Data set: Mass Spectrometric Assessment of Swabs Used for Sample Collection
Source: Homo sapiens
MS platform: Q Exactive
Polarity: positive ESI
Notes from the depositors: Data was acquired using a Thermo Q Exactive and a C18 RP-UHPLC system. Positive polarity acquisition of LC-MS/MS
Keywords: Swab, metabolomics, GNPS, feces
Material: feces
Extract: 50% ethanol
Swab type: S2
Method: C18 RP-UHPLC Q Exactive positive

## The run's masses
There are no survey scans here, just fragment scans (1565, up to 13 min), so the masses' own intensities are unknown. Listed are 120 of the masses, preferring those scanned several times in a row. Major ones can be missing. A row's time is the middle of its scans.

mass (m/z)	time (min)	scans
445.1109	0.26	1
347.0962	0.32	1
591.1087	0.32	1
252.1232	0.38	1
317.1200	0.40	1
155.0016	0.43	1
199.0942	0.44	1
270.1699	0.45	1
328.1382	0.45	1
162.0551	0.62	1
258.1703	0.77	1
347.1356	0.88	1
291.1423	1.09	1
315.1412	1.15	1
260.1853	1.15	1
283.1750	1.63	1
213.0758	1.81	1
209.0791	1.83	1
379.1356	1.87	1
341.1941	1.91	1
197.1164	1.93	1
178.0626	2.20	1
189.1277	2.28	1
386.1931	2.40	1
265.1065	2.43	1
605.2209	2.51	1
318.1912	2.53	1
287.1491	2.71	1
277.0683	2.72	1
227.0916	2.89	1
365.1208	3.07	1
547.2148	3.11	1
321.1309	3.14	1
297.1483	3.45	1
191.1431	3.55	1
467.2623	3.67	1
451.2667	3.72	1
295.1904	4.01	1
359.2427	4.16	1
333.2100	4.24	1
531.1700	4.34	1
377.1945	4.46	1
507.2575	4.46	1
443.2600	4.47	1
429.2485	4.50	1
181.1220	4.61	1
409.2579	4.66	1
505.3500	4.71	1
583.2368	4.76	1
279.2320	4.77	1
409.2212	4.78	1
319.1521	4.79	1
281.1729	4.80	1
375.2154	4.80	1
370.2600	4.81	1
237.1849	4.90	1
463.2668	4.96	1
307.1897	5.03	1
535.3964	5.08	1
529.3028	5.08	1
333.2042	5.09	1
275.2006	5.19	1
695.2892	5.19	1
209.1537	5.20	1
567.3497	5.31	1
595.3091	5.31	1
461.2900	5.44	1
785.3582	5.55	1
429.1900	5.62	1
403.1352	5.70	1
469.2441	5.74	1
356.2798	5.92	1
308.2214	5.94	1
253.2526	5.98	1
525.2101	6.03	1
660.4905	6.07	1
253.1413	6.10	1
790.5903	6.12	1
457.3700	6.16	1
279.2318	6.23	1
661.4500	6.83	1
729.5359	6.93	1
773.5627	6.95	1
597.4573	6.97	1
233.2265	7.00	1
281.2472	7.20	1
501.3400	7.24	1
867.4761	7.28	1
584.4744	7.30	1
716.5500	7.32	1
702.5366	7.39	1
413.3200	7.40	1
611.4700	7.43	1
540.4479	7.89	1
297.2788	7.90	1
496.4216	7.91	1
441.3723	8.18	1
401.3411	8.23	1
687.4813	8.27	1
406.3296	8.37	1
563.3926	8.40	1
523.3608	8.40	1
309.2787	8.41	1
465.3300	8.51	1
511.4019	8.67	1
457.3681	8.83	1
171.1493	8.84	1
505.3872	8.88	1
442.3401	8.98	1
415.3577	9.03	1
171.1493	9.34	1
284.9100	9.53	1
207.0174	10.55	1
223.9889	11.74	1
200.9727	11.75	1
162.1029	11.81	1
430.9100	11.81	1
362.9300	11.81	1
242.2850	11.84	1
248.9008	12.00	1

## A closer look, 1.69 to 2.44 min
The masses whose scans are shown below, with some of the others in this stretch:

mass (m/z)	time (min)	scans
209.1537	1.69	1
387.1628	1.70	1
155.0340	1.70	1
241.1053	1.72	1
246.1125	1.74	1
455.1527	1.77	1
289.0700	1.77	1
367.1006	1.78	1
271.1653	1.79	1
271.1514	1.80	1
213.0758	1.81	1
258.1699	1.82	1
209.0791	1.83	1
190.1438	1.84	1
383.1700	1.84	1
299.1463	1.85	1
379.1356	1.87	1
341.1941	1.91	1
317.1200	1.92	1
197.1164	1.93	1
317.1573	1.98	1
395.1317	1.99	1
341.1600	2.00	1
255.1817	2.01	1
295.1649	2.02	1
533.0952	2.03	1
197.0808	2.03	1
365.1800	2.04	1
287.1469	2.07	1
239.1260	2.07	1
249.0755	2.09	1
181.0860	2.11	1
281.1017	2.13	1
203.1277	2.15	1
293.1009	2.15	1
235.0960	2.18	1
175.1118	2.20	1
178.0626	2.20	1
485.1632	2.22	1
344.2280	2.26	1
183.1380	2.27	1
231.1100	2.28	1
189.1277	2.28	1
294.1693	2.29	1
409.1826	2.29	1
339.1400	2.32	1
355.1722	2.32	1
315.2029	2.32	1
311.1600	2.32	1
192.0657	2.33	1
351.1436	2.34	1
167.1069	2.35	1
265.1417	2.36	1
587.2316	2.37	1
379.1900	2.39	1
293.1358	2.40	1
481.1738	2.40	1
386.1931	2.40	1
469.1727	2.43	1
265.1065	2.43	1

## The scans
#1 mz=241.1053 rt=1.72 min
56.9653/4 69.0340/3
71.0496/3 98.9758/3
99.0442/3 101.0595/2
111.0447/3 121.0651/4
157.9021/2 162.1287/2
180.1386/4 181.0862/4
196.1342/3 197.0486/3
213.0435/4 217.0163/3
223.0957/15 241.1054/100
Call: Mass differences fit H2O to 223.0957. Low-mass fragments fit 99.0442 C5H7O2+, 71.0496 C4H7O+, 69.0340 C4H5O+.

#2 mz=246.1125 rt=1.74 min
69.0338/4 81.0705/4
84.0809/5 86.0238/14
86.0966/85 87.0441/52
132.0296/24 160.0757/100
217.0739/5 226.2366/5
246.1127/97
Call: The ion is C14H16NO3+. Estimated probability 0.99.
Peak assignments: m/z 81.0705 C6H9+ loss of C8H7NO3; m/z 84.0809 C5H10N+ loss of C9H6O3; m/z 86.0238 C3H4NO2+ loss of C11H12O; m/z 87.0441 C4H7O2+ loss of C10H9NO; m/z 160.0757 C10H10NO+ loss of C4H6O2; m/z 246.1127 C14H16NO3+ precursor

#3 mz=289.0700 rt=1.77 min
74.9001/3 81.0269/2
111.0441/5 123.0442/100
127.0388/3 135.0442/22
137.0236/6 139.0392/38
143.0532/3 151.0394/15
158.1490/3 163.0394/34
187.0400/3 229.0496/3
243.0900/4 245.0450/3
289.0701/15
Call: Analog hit: Dihydrodaidzein | O=C1c2ccc(O)cc2OCC1c1ccc(O)cc1 | [M+H]+ | delta +31.9898 | +O2. Ion C15H13O6+, neutral C15H12O6. The formula is firmer than the structure.
Peak assignments: m/z 111.0441 C6H7O2+ loss of C9H6O4; m/z 123.0442 C7H7O2+ loss of C8H6O4; m/z 127.0388 C6H7O3+ loss of C9H6O3; m/z 135.0442 C8H7O2+ loss of C7H6O4; m/z 137.0236 C7H5O3+ loss of C8H8O3; m/z 139.0392 C7H7O3+ loss of C8H6O3; m/z 151.0394 C8H7O3+ loss of C7H6O3; m/z 163.0394 C9H7O3+ loss of C6H6O3; m/z 229.0496 C13H9O4+ loss of C2H4O2; m/z 289.0701 C15H13O6+ precursor

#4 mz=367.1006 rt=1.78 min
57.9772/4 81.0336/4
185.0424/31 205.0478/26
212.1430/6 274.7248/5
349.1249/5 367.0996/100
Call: Ion formula probably C15H20NaO9+. Estimated probability 0.74.
Peak assignments: m/z 81.0336 C5H5O+; m/z 185.0424 C6H10NaO5+ loss of C9H10O4; m/z 205.0478 C9H10NaO4+ loss of C6H10O5; m/z 367.0996 C15H20NaO9+ precursor

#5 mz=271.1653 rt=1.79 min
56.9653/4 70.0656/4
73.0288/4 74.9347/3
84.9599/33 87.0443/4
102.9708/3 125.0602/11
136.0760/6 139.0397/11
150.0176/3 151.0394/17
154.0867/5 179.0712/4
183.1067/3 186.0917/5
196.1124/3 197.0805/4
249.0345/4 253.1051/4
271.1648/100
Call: Low-mass fragments fit 154.0867 C8H12NO2+, 139.0397 C7H7O3+, 136.0760 C8H10NO+, 125.0602 C7H9O2+, 87.0443 C4H7O2+, 73.0288 C3H5O2+, 70.0656 C4H8N+. Commonly read as 136.0760 (tyrosine immonium), though other structures fit.

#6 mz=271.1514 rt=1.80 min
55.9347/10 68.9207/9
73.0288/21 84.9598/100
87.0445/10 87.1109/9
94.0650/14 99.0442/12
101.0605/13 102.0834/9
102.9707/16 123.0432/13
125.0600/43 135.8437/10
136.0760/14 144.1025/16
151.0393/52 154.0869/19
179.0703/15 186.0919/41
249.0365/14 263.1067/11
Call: Low-mass fragments fit 136.0760 C8H10NO+, 101.0605 C5H9O2+, 94.0650 C6H8N+, 87.0445 C4H7O2+, 73.0288 C3H5O2+.

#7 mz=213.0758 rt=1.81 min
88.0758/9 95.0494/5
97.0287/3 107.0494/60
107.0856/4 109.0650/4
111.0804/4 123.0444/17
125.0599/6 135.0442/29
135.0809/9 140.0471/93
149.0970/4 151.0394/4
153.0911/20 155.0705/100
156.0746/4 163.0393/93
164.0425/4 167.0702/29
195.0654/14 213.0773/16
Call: [M+H]+ of C10H12O5, probably Danielone, COc1cc(C(=O)CO)cc(OC)c1O. Estimated probability 0.74. Class: Organooxygen compounds.
Structure candidates for C10H12O5 [M+H]+, most likely first: Danielone, COc1cc(C(=O)CO)cc(OC)c1O 74%; none of these 26%
Peak assignments: m/z 95.0494 C6H7O+ loss of C4H6O4; m/z 107.0494 C7H7O+ loss of C3H6O4; m/z 123.0444 C7H7O2+ loss of C3H6O3; m/z 125.0599 C7H9O2+ loss of C3H4O3; m/z 135.0442 C8H7O2+ methylenedioxybenzyl or methoxybenzoyl; m/z 135.0809 C9H11O+ loss of CH2O4; m/z 140.0471 C7H8O3+•; m/z 155.0705 C8H11O3+ loss of C2H2O2; m/z 163.0393 C9H7O3+; m/z 167.0702 C9H11O3+ loss of CH2O2; m/z 195.0654 C10H11O4+ loss of H2O; m/z 213.0773 C10H13O5+ precursor

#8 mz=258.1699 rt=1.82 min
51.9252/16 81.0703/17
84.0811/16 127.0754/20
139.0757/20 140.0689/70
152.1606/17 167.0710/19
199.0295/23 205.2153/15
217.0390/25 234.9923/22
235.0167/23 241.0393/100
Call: Ion formula probably C13H24NO4+.

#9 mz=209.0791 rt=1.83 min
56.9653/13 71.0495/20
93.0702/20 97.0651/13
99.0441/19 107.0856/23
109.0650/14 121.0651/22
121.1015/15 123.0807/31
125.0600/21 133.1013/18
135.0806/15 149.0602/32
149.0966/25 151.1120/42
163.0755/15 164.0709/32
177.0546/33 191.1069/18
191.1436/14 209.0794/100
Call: Low-mass fragments fit 135.0806 C9H11O+, 133.1013 C10H13+, 125.0600 C7H9O2+, 123.0807 C8H11O+, 109.0650 C7H9O+, 107.0856 C8H11+, 99.0441 C5H7O2+, 97.0651 C6H9O+, 93.0702 C7H9+, 71.0495 C4H7O+.

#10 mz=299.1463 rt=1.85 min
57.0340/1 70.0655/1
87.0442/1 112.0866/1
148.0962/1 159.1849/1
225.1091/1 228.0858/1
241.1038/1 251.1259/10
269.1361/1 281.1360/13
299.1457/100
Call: Mass differences fit H2O to 281.1360, CH2O to 269.1361. Tentative formulas, best first: C11H19N6O4+ 0.74. Top candidate: [M+H]+ of C11H18N6O4. Assuming C11H19N6O4+: peaks explained: 281.1360 C11H17N6O3+, 269.1361 C10H17N6O3+, 251.1259 C10H15N6O2+, 241.1038 C8H13N6O3+, 225.1091 C8H13N6O2+, 148.0962 C6H14NO3+, 112.0866 C5H10N3+, 87.0442 C4H7O2+, 70.0655 C4H8N+, 57.0340 C3H5O+.

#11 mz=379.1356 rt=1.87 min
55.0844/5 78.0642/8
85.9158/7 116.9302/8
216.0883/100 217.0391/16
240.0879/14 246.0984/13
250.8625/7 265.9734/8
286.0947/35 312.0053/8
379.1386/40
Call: Unknown.

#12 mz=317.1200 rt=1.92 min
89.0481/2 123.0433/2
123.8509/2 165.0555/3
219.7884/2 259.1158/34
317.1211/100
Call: Ion formula probably C12H22NaO8+. Estimated probability 0.54. Class: Carboxylic acids and derivatives.
Peak assignments: m/z 123.0433 C7H7O2+; m/z 165.0555 C9H9O3+; m/z 259.1158 C10H20NaO6+ loss of C2H2O2; m/z 317.1211 C12H22NaO8+ precursor

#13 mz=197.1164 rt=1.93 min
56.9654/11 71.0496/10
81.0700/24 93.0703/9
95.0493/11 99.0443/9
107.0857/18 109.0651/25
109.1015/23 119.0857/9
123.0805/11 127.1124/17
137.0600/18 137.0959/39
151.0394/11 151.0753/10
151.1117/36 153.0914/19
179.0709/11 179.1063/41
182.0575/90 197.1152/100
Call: Mass differences fit H2O to 179.1063, CH2O2 to 151.1117, C2H6O to 151.0753, C2H4O2 to 137.0959. Low-mass fragments fit 127.1124 C8H15O+, 123.0805 C8H11O+, 119.0857 C9H11+, 109.1015 C8H13+, 109.0651 C7H9O+, 107.0857 C8H11+, 99.0443 C5H7O2+, 95.0493 C6H7O+, 93.0703 C7H9+, 81.0700 C6H9+, 71.0496 C4H7O+.

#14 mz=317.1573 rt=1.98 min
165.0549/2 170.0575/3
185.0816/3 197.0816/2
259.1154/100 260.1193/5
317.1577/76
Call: Tentative formulas, best first: C13H26NaO7+ 0.40.

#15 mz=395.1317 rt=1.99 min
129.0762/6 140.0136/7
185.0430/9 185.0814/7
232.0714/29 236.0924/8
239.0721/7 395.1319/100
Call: [M+Na]+ of C17H24O9; probably Syringin, COc1cc(C=CCO)cc(OC)c1OC1OC(CO)C(O)C(O)C1O or a near isomer. Estimated probability 0.82.
Peak assignments: m/z 185.0430 C6H10NaO5+; m/z 185.0814 C9H13O4+; m/z 232.0714 C11H13NaO4+•; m/z 395.1319 C17H24NaO9+ precursor

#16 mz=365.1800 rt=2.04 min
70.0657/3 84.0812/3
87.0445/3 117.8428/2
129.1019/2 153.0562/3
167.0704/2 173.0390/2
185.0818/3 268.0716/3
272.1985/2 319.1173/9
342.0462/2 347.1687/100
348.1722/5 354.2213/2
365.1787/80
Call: Tentative formulas, best first: C15H26N4NaO5+ 0.21.

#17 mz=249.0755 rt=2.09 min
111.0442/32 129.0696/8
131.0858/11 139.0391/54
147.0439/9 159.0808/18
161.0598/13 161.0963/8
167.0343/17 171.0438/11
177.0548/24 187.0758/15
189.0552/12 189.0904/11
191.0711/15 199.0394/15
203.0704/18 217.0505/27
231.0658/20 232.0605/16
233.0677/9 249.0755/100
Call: The ion is C13H13O5+. Estimated probability 0.99.
Peak assignments: m/z 111.0442 C6H7O2+ loss of C7H6O3; m/z 129.0696 C10H9+ loss of C3H4O5; m/z 131.0858 C10H11+ loss of C3H2O5; m/z 139.0391 C7H7O3+ loss of C6H6O2; m/z 147.0439 C9H7O2+ loss of C4H6O3; m/z 159.0808 C11H11O+ loss of C2H2O4; m/z 161.0598 C10H9O2+ loss of C3H4O3; m/z 161.0963 C11H13O+ loss of C2O4; m/z 167.0343 C8H7O4+ loss of C5H6O; m/z 171.0438 C11H7O2+ loss of C2H6O3; m/z 177.0548 C10H9O3+ loss of C3H4O2; m/z 187.0758 C12H11O2+ loss of CH2O3; m/z 189.0552 C11H9O3+ loss of C2H4O2; m/z 191.0711 C11H11O3+ loss of C2H2O2; m/z 199.0394 C12H7O3+; m/z 203.0704 C12H11O3+ loss of CH2O2; m/z 217.0505 C12H9O4+ loss of CH4O; m/z 231.0658 C13H11O4+ loss of H2O; m/z 249.0755 C13H13O5+ precursor

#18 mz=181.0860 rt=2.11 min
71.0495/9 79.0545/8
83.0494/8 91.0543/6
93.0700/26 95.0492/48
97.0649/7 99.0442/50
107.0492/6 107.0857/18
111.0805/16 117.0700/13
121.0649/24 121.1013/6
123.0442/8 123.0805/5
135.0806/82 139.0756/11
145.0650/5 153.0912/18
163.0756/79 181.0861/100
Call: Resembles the [M+H-H2O]+ spectrum of 3,4-dihydroxyphenylglycol (OCC(O)c1ccc(O)c(O)c1, m/z 153.0546); the precursor differs by +C2H4. Ion formula C10H13O3+. The formula is firmer than the structure.
Peak assignments: m/z 79.0545 C6H7+ loss of C4H6O3; m/z 83.0494 C5H7O+ loss of C5H6O2; m/z 93.0700 C7H9+ loss of C3H4O3; m/z 95.0492 C6H7O+ loss of C4H6O2; m/z 97.0649 C6H9O+ loss of C4H4O2; m/z 107.0492 C7H7O+ loss of C3H6O2; m/z 107.0857 C8H11+ loss of C2H2O3; m/z 111.0805 C7H11O+ loss of C3H2O2; m/z 121.0649 C8H9O+ loss of C2H4O2; m/z 123.0442 C7H7O2+ loss of C3H6O; m/z 123.0805 C8H11O+ loss of C2H2O2; m/z 135.0806 C9H11O+ loss of CH2O2; m/z 139.0756 C8H11O2+ loss of C2H2O; m/z 153.0912 C9H13O2+ loss of CO; m/z 163.0756 C10H11O2+ loss of H2O; m/z 181.0861 C10H13O3+ precursor

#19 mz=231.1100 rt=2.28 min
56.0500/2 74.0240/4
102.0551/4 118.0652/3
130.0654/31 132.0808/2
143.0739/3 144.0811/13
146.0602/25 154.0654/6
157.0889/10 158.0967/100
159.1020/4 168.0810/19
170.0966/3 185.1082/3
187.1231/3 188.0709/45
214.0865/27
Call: No confident match or formula.

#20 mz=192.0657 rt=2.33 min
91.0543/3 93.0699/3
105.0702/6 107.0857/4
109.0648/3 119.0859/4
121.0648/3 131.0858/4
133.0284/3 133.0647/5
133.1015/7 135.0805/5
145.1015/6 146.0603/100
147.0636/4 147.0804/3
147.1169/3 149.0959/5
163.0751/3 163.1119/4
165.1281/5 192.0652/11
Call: Ion C10H10NO3+, likely [M+H]+ of C10H9NO3; structure open. Estimated probability 0.95.
Structure candidates for C10H9NO3 [M+H]+, most likely first: 5-hydroxyindole-3-acetic acid, O=C(O)Cc1c[nH]c2ccc(O)cc12 41%; (2-oxo-2,3-dihydro-1H-indol-3-yl)acetic acid, O=C(O)CC1C(O)=Nc2ccccc21 12%; none of these 47%
Peak assignments: m/z 105.0702 C8H9+ loss of C2HNO3; m/z 133.0647 C9H9O+ loss of CHNO2; m/z 146.0603 C9H8NO+ loss of CH2O2; m/z 192.0652 C10H10NO3+ precursor

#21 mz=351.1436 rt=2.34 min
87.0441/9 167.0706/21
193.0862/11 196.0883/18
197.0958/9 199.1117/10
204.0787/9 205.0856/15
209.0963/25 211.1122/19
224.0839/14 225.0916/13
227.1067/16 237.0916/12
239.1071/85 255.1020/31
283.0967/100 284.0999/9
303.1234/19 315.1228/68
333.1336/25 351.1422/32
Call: Ion C18H23O7+; neutral C18H22O7, RDBE 8; structure open.
Peak assignments: m/z 87.0441 C4H7O2+; m/z 167.0706 C9H11O3+ loss of C9H12O4; m/z 193.0862 C11H13O3+ loss of C7H10O4; m/z 196.0883 C14H12O+•; m/z 197.0958 C14H13O+ loss of C4H10O6; m/z 199.1117 C14H15O+ loss of C4H8O6; m/z 205.0856 C12H13O3+ loss of C6H10O4; m/z 209.0963 C15H13O+; m/z 211.1122 C15H15O+ loss of C3H8O6; m/z 224.0839 C15H12O2+•; m/z 225.0916 C15H13O2+; m/z 227.1067 C15H15O2+ loss of C3H8O5; m/z 237.0916 C16H13O2+; m/z 239.1071 C16H15O2+; m/z 255.1020 C16H15O3+; m/z 283.0967 C17H15O4+; m/z 303.1234 C17H19O5+ loss of CH4O2; m/z 315.1228 C18H19O5+ loss of 2 H2O; m/z 333.1336 C18H21O6+ loss of H2O; m/z 351.1422 C18H23O7+ precursor

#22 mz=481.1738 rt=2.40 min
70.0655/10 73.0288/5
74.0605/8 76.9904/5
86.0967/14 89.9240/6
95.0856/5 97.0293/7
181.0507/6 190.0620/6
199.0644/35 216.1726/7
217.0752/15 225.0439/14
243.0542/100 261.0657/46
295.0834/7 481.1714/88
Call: Low-mass fragments fit 95.0856 C7H11+, 86.0967 C5H12N+, 74.0605 C3H8NO+, 70.0655 C4H8N+.

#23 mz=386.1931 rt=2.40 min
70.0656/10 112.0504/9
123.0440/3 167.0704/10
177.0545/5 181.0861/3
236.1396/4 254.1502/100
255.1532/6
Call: Ion C17H28N3O7+, likely [M+H]+ of C17H27N3O7; structure open. Estimated probability 0.96. Class: Pyrimidine nucleosides.
Peak assignments: m/z 70.0656 C4H8N+; m/z 112.0504 C4H6N3O+; m/z 167.0704 C9H11O3+; m/z 177.0545 C10H9O3+; m/z 236.1396 C12H18N3O2+ loss of C5H10O5; m/z 254.1502 C12H20N3O3+ loss of C5H8O4

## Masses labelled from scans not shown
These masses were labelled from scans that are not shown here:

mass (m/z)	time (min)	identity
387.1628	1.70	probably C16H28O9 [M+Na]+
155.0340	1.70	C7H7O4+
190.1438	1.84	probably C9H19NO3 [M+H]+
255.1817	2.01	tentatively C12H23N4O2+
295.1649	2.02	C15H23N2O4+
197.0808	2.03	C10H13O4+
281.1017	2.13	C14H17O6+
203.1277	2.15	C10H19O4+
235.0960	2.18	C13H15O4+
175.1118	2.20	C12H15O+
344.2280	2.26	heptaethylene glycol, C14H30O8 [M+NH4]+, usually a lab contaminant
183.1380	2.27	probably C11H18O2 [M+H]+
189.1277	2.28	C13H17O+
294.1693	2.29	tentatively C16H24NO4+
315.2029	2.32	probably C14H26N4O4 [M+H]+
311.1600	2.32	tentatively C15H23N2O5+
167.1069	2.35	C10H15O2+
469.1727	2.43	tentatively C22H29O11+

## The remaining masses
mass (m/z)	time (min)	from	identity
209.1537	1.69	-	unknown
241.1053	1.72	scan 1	unknown
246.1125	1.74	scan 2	C14H16NO3+
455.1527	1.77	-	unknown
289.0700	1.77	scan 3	probably C15H12O6 [M+H]+
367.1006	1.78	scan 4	tentatively C15H20NaO9+
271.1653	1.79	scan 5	unknown
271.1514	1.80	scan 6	unknown
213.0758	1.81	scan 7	likely Danielone, C10H12O5 [M+H]+
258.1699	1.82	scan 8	tentatively C13H24NO4+
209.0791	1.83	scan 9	unknown
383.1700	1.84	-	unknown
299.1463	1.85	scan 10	unknown
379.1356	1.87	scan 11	unknown
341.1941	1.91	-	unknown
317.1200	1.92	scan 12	tentatively C12H22NaO8+
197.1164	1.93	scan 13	unknown
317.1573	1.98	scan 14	unknown
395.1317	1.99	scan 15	likely Syringin or an isomer, C17H24O9 [M+Na]+
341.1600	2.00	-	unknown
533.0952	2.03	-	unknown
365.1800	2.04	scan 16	unknown
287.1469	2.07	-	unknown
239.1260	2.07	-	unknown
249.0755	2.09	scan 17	C13H13O5+
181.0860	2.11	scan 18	C10H13O3+
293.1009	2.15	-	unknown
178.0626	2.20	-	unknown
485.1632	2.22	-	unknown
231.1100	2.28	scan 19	unknown
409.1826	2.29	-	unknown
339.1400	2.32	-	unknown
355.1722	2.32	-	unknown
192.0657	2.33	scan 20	probably C10H9NO3 [M+H]+
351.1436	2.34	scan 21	C18H23O7+
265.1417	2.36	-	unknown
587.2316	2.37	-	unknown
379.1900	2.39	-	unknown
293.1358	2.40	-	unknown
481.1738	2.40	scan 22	unknown
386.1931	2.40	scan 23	probably C17H27N3O7 [M+H]+
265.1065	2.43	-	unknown